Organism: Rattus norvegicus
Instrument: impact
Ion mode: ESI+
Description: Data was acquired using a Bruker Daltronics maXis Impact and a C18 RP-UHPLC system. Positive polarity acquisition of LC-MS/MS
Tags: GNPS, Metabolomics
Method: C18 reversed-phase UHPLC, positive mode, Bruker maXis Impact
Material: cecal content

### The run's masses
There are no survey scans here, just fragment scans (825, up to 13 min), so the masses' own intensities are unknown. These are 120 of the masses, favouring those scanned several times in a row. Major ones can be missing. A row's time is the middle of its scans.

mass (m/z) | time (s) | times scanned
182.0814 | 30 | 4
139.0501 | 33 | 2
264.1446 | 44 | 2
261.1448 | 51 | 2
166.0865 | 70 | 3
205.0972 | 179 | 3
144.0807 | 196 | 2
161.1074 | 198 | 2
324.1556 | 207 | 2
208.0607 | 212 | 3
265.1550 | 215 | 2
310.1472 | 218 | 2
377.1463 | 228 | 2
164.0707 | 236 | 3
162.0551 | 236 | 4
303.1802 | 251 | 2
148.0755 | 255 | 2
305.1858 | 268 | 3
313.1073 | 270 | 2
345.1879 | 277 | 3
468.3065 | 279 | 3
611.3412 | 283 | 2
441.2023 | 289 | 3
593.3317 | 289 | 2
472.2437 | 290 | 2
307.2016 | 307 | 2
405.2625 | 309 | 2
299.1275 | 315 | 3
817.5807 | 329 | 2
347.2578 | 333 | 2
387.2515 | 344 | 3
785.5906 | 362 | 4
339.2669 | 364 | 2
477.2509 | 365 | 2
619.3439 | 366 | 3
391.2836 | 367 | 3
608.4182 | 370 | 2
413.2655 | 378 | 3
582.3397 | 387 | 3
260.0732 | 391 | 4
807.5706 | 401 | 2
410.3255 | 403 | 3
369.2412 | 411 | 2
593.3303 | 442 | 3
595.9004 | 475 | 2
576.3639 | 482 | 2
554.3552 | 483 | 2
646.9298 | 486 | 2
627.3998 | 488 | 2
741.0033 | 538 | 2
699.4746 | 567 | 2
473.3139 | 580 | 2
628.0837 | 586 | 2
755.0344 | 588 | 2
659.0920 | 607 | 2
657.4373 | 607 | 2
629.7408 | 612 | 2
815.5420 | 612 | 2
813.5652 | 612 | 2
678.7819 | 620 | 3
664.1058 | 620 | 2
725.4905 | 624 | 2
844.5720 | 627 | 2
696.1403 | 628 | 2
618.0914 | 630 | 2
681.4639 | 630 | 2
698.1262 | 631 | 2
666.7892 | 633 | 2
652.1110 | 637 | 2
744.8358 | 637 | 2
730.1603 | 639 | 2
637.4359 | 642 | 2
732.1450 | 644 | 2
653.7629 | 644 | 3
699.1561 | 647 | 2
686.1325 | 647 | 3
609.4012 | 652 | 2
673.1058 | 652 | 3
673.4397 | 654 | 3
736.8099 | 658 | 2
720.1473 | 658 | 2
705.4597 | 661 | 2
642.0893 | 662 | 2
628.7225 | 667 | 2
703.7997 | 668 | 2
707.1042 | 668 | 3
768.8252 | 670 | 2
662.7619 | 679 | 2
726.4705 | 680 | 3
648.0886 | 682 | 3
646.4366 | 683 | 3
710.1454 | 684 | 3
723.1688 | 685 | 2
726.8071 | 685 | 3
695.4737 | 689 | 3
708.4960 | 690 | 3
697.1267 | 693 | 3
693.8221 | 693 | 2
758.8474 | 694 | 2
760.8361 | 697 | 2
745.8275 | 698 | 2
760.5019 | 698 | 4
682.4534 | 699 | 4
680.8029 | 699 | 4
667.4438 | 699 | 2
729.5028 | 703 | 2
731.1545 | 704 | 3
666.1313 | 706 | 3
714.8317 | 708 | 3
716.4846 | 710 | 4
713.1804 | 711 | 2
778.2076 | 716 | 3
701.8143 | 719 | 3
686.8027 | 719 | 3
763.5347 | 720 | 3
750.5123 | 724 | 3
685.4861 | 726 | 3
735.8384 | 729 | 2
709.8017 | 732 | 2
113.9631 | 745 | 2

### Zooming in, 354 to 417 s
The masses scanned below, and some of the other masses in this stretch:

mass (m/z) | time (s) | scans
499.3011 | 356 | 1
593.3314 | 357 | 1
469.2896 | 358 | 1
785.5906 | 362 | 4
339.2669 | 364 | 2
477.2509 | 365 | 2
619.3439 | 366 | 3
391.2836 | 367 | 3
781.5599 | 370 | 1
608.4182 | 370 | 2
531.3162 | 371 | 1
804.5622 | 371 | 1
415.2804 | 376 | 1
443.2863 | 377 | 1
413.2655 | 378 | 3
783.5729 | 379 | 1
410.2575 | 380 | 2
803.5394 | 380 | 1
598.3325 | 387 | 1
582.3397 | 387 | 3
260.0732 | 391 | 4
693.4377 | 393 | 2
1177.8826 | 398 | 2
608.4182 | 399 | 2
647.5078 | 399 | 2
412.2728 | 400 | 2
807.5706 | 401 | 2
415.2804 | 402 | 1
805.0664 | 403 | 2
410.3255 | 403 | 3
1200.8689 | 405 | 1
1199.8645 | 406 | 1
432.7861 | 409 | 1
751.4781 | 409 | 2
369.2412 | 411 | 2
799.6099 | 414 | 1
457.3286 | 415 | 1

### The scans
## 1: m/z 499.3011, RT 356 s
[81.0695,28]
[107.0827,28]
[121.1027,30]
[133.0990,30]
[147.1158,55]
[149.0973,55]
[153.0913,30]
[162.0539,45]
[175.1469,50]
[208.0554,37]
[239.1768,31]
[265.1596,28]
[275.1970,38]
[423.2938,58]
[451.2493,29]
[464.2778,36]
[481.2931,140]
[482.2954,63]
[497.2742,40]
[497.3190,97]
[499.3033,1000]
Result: Small ions: 153.0913 C9H13O2+, 147.1158 C11H15+, 81.0695 C6H9+. No confident formula. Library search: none.

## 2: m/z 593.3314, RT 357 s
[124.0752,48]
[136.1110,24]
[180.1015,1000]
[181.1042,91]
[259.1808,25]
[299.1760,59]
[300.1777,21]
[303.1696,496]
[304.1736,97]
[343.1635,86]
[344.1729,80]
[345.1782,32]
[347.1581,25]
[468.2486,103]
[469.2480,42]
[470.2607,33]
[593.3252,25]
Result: [M+H]+ of C33H44N4O6; best candidate, uncertain: Urobilinogen, CCC1=C(C)C(Cc2[nH]c(Cc3[nH]c(CC4NC(=O)C(C)=C4CC)c(C)c3CCC(=O)O)c(CCC(=O)O)c2C)NC1=O. Likely class: Tetrapyrroles and derivatives.
Ranked candidates for C33H44N4O6 [M+H]+:
  Urobilinogen, CCC1=C(C)C(Cc2[nH]c(Cc3[nH]c(CC4NC(=O)C(C)=C4CC)c(C)c3CCC(=O)O)c(CCC(=O)O)c2C)NC1=O, p=0.65
  CCC1=C(C)C(Cc2[nH]c(Cc3[nH]c(CC4NC(=O)C(CC)=C4C)c(C)c3CCC(=O)O)c(CCC(=O)O)c2C)NC1=O, p=0.06
  not listed, p=0.29
Assigned peaks:
  124.0752: C7H10NO+
  180.1015: C10H14NO2+
  299.1760: C18H23N2O2+
  303.1696: C17H23N2O3+
  343.1635: C19H23N2O4+
  344.1729: C22H22N3O+
  469.2480: C30H33N2O3+
  593.3252: precursor

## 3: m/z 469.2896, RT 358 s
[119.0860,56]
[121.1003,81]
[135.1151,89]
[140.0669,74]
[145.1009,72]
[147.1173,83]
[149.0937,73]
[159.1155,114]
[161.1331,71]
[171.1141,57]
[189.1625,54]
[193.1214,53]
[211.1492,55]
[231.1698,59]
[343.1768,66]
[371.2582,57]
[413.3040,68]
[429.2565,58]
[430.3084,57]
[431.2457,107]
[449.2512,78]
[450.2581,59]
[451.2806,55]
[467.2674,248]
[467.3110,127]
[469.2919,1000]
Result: Small ions: 159.1155 C12H15+, 147.1173 C11H15+, 145.1009 C11H13+, 121.1003 C9H13+, 119.0860 C9H11+. No confident formula. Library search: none.

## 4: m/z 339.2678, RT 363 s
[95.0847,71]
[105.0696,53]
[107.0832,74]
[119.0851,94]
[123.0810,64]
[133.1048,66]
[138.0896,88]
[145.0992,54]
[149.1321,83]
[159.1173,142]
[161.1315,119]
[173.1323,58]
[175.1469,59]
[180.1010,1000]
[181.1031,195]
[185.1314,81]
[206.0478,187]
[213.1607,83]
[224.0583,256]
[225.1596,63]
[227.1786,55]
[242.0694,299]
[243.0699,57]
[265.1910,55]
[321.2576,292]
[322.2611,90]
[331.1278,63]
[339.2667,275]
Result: Tentative composition C24H35O+. Possibly formed in the source. Some main peaks are unassigned, so the spectrum may be mixed.

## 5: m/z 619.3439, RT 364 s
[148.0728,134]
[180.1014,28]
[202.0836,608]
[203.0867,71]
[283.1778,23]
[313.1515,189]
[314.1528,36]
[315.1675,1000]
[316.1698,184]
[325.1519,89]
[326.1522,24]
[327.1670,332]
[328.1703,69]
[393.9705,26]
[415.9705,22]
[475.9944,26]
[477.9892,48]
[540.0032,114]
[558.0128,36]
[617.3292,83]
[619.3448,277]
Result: Likely Stercobilinogen, CCC1C(=O)NC(Cc2[nH]c(Cc3[nH]c(CC4NC(=O)C(C)C4CC)c(C)c3CCC(=O)O)c(CCC(=O)O)c2C)C1C (C33H48N4O6, [M+Na]+).
Ranked candidates for C33H48N4O6 [M+Na]+:
  Stercobilinogen, CCC1C(=O)NC(Cc2[nH]c(Cc3[nH]c(CC4NC(=O)C(C)C4CC)c(C)c3CCC(=O)O)c(CCC(=O)O)c2C)C1C, p=0.71
  not listed, p=0.29
Assigned peaks:
  148.0728: C7H11NNaO+
  202.0836: C10H13NNaO2+
  619.3448: precursor

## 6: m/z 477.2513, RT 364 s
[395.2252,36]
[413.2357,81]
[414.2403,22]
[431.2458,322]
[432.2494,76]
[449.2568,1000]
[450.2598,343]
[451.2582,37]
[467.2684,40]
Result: Mass differences fit CO to 449.2568, CH2O2 to 431.2458. No confident formula. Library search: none.

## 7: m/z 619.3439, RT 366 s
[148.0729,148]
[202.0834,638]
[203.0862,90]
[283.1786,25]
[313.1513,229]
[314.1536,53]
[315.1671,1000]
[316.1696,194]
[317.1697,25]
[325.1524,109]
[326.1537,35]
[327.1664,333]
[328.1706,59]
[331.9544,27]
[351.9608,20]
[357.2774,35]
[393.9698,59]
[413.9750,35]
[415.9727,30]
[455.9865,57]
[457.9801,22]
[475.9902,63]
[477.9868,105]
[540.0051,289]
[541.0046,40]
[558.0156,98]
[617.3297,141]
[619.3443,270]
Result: Likely Stercobilinogen, CCC1C(=O)NC(Cc2[nH]c(Cc3[nH]c(CC4NC(=O)C(C)C4CC)c(C)c3CCC(=O)O)c(CCC(=O)O)c2C)C1C (C33H48N4O6, [M+Na]+).
Ranked candidates for C33H48N4O6 [M+Na]+:
  Stercobilinogen, CCC1C(=O)NC(Cc2[nH]c(Cc3[nH]c(CC4NC(=O)C(C)C4CC)c(C)c3CCC(=O)O)c(CCC(=O)O)c2C)C1C, p=0.71
  not listed, p=0.29
Assigned peaks:
  148.0729: C7H11NNaO+
  202.0834: C10H13NNaO2+
  619.3443: precursor

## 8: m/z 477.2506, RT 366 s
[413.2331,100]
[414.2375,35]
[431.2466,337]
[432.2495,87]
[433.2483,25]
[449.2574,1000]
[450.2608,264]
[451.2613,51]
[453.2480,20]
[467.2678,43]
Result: Mass differences fit CH2O2 to 431.2466. Candidate ion formulas, none certain: C25H38N2O5P+ 0.40. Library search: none.

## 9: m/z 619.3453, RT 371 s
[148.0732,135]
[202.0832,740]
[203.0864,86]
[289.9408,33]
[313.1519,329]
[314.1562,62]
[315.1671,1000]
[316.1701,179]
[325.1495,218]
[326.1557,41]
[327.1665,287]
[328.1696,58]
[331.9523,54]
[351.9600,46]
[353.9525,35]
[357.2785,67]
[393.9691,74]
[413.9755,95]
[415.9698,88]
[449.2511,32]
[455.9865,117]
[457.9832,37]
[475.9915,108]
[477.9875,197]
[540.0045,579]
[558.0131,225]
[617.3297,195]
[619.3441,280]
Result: Likely Stercobilinogen, CCC1C(=O)NC(Cc2[nH]c(Cc3[nH]c(CC4NC(=O)C(C)C4CC)c(C)c3CCC(=O)O)c(CCC(=O)O)c2C)C1C (C33H48N4O6, [M+Na]+).
Ranked candidates for C33H48N4O6 [M+Na]+:
  Stercobilinogen, CCC1C(=O)NC(Cc2[nH]c(Cc3[nH]c(CC4NC(=O)C(C)C4CC)c(C)c3CCC(=O)O)c(CCC(=O)O)c2C)C1C, p=0.70
  not listed, p=0.30
Assigned peaks:
  148.0732: C7H11NNaO+
  202.0832: C10H13NNaO2+
  357.2785: C24H37O2+
  619.3441: precursor

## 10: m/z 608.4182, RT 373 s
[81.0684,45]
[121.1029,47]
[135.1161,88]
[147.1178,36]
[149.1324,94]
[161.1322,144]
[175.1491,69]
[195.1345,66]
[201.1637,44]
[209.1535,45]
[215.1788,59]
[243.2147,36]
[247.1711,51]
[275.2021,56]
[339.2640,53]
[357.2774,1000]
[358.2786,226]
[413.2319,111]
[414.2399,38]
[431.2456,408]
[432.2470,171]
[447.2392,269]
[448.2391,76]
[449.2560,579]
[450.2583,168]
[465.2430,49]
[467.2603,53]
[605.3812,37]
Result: Small ions: 161.1322 C12H17+, 149.1324 C11H17+, 135.1161 C10H15+. No confident formula. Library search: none.

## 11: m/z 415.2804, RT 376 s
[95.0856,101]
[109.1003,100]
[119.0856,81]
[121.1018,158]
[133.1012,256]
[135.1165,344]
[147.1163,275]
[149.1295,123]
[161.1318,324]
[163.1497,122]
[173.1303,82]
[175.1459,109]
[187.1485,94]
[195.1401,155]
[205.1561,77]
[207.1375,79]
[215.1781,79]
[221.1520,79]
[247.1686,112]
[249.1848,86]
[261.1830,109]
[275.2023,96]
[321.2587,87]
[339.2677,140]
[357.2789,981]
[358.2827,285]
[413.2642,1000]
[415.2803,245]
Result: The ion is C24H40NaO4+. Likely class: Steroids and steroid derivatives.
Assigned peaks:
  95.0856: C7H11+
  109.1003: C8H13+
  119.0856: C9H11+
  121.1018: C9H13+
  133.1012: C10H13+
  135.1165: C10H15+
  147.1163: C11H15+
  161.1318: C12H17+
  187.1485: C14H19+
  205.1561: C12H22NaO+
  207.1375: C13H19O2+
  215.1781: C16H23+
  221.1520: C14H21O2+ (C10H19NaO2 lost)
  247.1686: C16H23O2+ (C8H17NaO2 lost)
  249.1848: C16H25O2+ (C8H15NaO2 lost)
  339.2677: C24H35O+
  357.2789: C24H37O2+
  415.2803: precursor

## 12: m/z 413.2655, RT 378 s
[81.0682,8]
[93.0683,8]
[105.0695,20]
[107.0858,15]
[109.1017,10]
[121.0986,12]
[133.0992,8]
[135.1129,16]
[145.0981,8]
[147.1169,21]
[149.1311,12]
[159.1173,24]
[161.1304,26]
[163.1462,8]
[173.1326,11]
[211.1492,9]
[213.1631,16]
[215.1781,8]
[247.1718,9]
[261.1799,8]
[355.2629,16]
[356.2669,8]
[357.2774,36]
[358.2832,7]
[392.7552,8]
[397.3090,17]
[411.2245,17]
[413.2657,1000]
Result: Tentative composition C24H38NaO4+.
Ranked candidates for C24H38O4 [M+Na]+:
  CC(CCC(=O)O)C1CCC2C3CC(=O)C4CC(O)CCC4(C)C3CCC12C, p=0.10
  7alpha-hydroxy-3-oxo-5beta-cholan-24-oate, CC(CCC(=O)O)C1CCC2C3C(O)CC4CC(=O)CCC4(C)C3CCC12C, p=0.08
  Apocholic acid, CC(CCC(=O)O)C1CCC2=C3CCC4CC(O)CCC4(C)C3CC(O)C21C, p=0.08
  not listed, p=0.74
Assigned peaks:
  105.0695: C8H9+
  107.0858: C8H11+
  109.1017: C8H13+
  147.1169: C11H15+
  149.1311: C11H17+
  173.1326: C13H17+
  213.1631: C16H21+
  215.1781: C16H23+ (C8H15NaO4 lost)
  261.1799: C15H26NaO2+ (C9H12O2 lost)
  355.2629: C24H35O2+
  356.2669: C22H37NaO2+•
  413.2657: precursor

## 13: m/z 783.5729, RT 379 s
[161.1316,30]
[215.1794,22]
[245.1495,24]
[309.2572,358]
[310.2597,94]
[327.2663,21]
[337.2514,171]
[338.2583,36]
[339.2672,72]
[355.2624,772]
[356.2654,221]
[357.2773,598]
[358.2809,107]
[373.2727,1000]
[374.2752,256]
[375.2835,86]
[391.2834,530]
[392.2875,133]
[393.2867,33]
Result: Tentative composition C48H79O8+. This scan alone may not settle the call.
Ranked candidates for C48H78O8 [M+H]+:
  CC(CCC(=O)O)C1CCC2C3C(O)CC4CC(OC(=O)CCC(C)C5CCC6C7C(O)CC8CC(O)CCC8(C)C7CC(O)C56C)CCC4(C)C3CCC12C, p=0.18
  CC(CCC(=O)OC1CCC2(C)C(C1)CC(O)C1C2CC(O)C2(C)C(C(C)CCC(=O)O)CCC12)C1CCC2C3CCC4CC(O)CCC4(C)C3CC(O)C12C, p=0.05
  CC(CCC(=O)OC1CCC2(C)C(C1)CC(O)C1C2CC(O)C2(C)C(C(C)CCC(=O)O)CCC12)C1CCC2C3C(O)CC4CC(O)CCC4(C)C3CCC12C, p=0.05
  not listed, p=0.72
Assigned peaks:
  309.2572: C23H33+
  337.2514: C24H33O+
  339.2672: C24H35O+
  355.2624: C24H35O2+
  357.2773: C24H37O2+
  373.2727: C24H37O3+
  391.2834: C24H39O4+

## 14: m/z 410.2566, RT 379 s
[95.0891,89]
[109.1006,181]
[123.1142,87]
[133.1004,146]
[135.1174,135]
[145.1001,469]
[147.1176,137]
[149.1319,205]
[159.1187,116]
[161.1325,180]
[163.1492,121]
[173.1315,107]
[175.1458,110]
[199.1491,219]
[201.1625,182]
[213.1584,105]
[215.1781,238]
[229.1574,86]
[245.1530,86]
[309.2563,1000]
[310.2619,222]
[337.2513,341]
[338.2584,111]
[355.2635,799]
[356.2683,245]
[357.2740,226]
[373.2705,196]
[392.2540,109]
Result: Small ions: 173.1315 C13H17+, 161.1325 C12H17+, 149.1319 C11H17+, 145.1001 C11H13+, 135.1174 C10H15+, 133.1004 C10H13+, 109.1006 C8H13+. No confident formula. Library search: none.

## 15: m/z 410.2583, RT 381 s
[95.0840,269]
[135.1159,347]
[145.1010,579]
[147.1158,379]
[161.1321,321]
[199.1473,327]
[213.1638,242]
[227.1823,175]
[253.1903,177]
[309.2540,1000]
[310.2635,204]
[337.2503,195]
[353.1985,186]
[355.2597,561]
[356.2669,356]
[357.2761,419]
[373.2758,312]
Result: Small ions: 161.1321 C12H17+, 147.1158 C11H15+, 145.1010 C11H13+, 135.1159 C10H15+. No confident formula. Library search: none.

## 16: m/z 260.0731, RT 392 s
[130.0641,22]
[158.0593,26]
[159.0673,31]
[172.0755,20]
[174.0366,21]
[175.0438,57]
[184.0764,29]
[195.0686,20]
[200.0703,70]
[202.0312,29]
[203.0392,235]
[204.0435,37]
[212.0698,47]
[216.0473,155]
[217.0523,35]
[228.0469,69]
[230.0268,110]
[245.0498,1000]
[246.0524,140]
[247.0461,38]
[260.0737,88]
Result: Likely formula C14H13NO2S ([M+H]+, ion C14H14NO2S+).
Assigned peaks:
  200.0703: C12H10NO2+ (C2H4S lost)
  203.0392: C11H9NOS+•
  212.0698: C13H10NO2+ (CH4S lost)
  216.0473: C12H10NOS+ (C2H4O lost)
  228.0469: C13H10NOS+ (CH4O lost)
  230.0268: C12H8NO2S+ (C2H6 lost)
  245.0498: C13H11NO2S+•
  260.0737: precursor

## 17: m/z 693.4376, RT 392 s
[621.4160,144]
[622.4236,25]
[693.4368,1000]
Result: Likely CCCCCCCCCCOCCOCCOCCOCCOCCOCCOCCOCCOCCOCCOCCC(=O)O or a close isomer (C33H66O13, [M+Na]+).

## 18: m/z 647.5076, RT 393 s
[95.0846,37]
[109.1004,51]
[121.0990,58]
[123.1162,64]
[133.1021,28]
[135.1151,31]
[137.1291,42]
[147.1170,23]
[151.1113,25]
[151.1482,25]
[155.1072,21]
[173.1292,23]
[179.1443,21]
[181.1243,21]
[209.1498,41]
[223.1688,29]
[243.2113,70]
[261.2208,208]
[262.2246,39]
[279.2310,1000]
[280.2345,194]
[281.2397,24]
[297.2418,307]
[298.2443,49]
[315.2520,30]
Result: Tentative composition C36H71O9+.
Assigned peaks:
  109.1004: C8H13+
  123.1162: C9H15+
  243.2113: C18H27+
  261.2208: C18H29O+
  279.2310: C18H31O2+
  297.2418: C18H33O3+

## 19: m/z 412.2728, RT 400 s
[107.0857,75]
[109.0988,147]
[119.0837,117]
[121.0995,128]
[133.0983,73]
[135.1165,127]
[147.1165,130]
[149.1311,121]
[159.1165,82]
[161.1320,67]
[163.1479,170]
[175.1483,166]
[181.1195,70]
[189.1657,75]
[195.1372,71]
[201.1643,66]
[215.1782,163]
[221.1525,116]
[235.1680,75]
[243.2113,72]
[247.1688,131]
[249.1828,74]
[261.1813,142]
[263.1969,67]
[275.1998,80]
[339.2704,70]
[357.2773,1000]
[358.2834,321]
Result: Small ions: 163.1479 C12H19+, 161.1320 C12H17+, 159.1165 C12H15+, 147.1165 C11H15+, 135.1165 C10H15+, 107.0857 C8H11+. No confident formula. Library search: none.

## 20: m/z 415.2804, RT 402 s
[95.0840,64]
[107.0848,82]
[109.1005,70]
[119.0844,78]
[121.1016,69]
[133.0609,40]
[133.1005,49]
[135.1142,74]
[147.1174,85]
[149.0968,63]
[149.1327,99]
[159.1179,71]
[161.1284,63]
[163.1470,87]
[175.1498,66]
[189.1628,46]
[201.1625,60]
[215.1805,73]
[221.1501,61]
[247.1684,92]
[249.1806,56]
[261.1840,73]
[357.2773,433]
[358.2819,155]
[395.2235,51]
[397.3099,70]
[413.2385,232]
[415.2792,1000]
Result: ChenoDeoxyCholic acid, CC(CCC(=O)O)C1CCC2C3C(O)CC4CC(O)CCC4(C)C3CCC12C or a close isomer (C24H40O4, [M+Na]+). Likely class: Steroids and steroid derivatives.
Assigned peaks:
  107.0848: C8H11+
  109.1005: C8H13+
  119.0844: C9H11+
  121.1016: C9H13+
  133.0609: C7H10NaO+
  133.1005: C10H13+
  149.1327: C11H17+
  163.1470: C12H19+
  189.1628: C14H21+
  201.1625: C15H21+
  221.1501: C12H22NaO2+ (C12H18O2 lost)
  247.1684: C16H23O2+ (C8H17NaO2 lost)
  249.1806: C14H26NaO2+ (C10H14O2 lost)
  261.1840: C17H25O2+ (C7H15NaO2 lost)
  415.2792: precursor

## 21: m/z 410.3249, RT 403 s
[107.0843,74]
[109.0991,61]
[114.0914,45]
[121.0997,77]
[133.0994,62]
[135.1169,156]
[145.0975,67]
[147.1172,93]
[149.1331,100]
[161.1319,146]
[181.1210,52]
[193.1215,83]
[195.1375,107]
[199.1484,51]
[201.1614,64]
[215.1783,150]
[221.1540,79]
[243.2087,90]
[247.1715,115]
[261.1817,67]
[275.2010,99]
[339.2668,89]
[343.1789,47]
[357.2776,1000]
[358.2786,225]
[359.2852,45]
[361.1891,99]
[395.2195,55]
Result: Appears at about the same time as scan 20, and together they fit one molecule, C24H40O4, as [M+Na]+ there and [M+NH4]+ here. The ion is then C24H44NO4+.
Ranked candidates for C24H40O4 [M+NH4]+:
  Deoxycholic acid, CC(CCC(=O)O)C1CCC2C3CCC4CC(O)CCC4(C)C3CC(O)C12C, p=0.20
  Hyodeoxycholic acid, CC(CCC(=O)O)C1CCC2C3CC(O)C4CC(O)CCC4(C)C3CCC12C, p=0.15
  ChenoDeoxyCholic acid, CC(CCC(=O)O)C1CCC2C3C(O)CC4CC(O)CCC4(C)C3CCC12C, p=0.11
  CC(CCC(=O)O)C1CCC2C3CCC4CC(O)CCC4(C)C3C(O)CC12C, p=0.07
  1beta,3alpha-Dihydroxy-5beta-cholan-24-oic Acid, CC(CCC(=O)O)C1CCC2C3CCC4CC(O)CC(O)C4(C)C3CCC12C, p=0.04
  not listed, p=0.43
Assigned peaks:
  107.0843: C8H11+
  121.0997: C9H13+
  135.1169: C10H15+
  147.1172: C11H15+
  161.1319: C12H17+
  181.1210: C11H17O2+
  193.1215: C12H17O2+
  195.1375: C12H19O2+
  199.1484: C15H19+
  215.1783: C16H23+
  221.1540: C14H21O2+ (C10H23NO2 lost)
  339.2668: C24H35O+
  357.2776: C24H37O2+ (2 H2O + NH3 lost)

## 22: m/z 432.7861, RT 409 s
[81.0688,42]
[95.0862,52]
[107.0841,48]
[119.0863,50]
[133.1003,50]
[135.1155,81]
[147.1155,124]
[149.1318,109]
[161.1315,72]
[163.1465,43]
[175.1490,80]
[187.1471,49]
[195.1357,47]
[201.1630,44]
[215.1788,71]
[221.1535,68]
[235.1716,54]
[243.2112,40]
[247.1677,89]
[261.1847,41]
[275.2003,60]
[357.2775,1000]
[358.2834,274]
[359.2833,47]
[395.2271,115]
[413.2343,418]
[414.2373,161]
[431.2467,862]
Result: Small ions: 161.1315 C12H17+, 149.1318 C11H17+, 95.0862 C7H11+. No confident formula. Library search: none.

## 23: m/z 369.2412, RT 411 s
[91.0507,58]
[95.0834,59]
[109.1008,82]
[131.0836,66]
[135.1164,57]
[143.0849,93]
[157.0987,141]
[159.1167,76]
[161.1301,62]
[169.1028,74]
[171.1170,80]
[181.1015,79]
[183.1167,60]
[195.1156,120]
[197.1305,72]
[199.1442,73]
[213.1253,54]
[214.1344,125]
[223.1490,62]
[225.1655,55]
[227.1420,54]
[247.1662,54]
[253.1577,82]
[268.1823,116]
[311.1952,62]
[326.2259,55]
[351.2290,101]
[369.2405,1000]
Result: Tentative composition C24H33O3+.
Assigned peaks:
  109.1008: C8H13+
  135.1164: C10H15+
  143.0849: C11H11+
  159.1167: C12H15+
  171.1170: C13H15+ (C11H18O3 lost)
  181.1015: C14H13+ (C10H20O3 lost)
  183.1167: C14H15+ (C10H18O3 lost)
  195.1156: C15H15+ (C9H18O3 lost)
  197.1305: C15H17+ (C9H16O3 lost)
  213.1253: C15H17O+ (C9H16O2 lost)
  214.1344: C15H18O+•
  227.1420: C16H19O+ (C8H14O2 lost)
  253.1577: C18H21O+ (C6H12O2 lost)
  268.1823: C19H24O+•
  351.2290: C24H31O2+ (H2O lost)
  369.2405: precursor

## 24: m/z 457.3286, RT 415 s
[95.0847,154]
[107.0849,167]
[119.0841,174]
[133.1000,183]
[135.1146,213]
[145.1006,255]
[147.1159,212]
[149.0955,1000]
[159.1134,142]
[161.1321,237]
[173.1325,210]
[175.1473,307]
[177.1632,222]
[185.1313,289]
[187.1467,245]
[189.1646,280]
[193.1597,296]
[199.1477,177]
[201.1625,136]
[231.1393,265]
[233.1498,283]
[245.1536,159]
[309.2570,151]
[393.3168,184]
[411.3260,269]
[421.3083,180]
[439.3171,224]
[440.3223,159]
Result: Likely formula C29H44O4 ([M+H]+, ion C29H45O4+).
Ranked candidates for C29H44O4 [M+H]+:
  30-Norhederagenin, C=C1CCC2(C(=O)O)CCC3(C)C(=CCC4C5(C)CCC(O)C(C)(CO)C5CCC43C)C2C1, p=0.11
  CC(C)=CCCC1=C2C(CC3(C)C2CC(O)C2C4(C)CCC(O)C(C)C4CCC23C)OC1=O, p=0.04
  not listed, p=0.85
Assigned peaks:
  95.0847: C7H11+
  107.0849: C8H11+
  119.0841: C9H11+
  133.1000: C10H13+
  145.1006: C11H13+
  147.1159: C11H15+
  149.0955: C10H13O+
  161.1321: C12H17+
  173.1325: C13H17+
  175.1473: C13H19+
  177.1632: C13H21+
  185.1313: C14H17+
  187.1467: C14H19+
  199.1477: C15H19+
  201.1625: C15H21+
  245.1536: C16H21O2+
  309.2570: C23H33+ (C6H12O4 lost)
  411.3260: C28H43O2+ (CH2O2 lost)
  421.3083: C29H41O2+ (2 H2O lost)
  439.3171: C29H43O3+ (H2O lost)

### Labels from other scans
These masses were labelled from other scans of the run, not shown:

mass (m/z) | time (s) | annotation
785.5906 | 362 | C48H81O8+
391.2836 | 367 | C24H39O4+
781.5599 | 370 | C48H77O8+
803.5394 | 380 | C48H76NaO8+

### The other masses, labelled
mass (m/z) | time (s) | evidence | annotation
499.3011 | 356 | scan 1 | unknown
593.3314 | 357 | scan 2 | tentatively Urobilinogen, C33H44N4O6 [M+H]+
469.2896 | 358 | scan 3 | unknown
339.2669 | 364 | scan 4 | tentatively C24H35O+ (the spectrum may be mixed)
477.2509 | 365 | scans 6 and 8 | unknown
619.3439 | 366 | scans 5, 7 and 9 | likely Stercobilinogen, C33H48N4O6 [M+Na]+
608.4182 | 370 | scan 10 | unknown
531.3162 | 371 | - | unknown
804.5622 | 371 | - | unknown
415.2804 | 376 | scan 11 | C24H40NaO4+
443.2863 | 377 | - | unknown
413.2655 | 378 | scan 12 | tentatively C24H38NaO4+
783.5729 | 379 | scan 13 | tentatively C48H79O8+
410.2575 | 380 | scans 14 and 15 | unknown
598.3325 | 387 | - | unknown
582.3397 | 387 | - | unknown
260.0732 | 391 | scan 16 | probably C14H13NO2S [M+H]+
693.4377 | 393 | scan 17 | likely CCCCCCCCCCOCCOCCOCCOCCOCCOCCOCCOCCOCCOCCOCCC(=O)O or an isomer, C33H66O13 [M+Na]+, usually a lab contaminant
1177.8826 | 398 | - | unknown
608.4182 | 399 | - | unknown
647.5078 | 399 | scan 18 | tentatively C36H71O9+
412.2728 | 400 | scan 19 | unknown
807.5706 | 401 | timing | probably [2M+Na]+ of the molecule that gives 415.2804 (ChenoDeoxyCholic acid or an isomer)
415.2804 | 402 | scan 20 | ChenoDeoxyCholic acid or an isomer, C24H40O4 [M+Na]+
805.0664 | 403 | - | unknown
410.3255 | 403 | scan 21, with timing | probably [M+NH4]+ of the molecule that gives 415.2804 (ChenoDeoxyCholic acid or an isomer)
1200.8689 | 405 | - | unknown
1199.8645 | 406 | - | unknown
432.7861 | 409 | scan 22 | unknown
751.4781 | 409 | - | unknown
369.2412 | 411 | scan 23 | tentatively C24H33O3+
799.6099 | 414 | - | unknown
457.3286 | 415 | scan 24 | probably C29H44O4 [M+H]+

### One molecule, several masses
- At 402 s, 3 masses probably come from one molecule, ChenoDeoxyCholic acid or an isomer (C24H40O4): 415.2804 [M+Na]+, 410.3255 [M+NH4]+ and 807.5706 [2M+Na]+.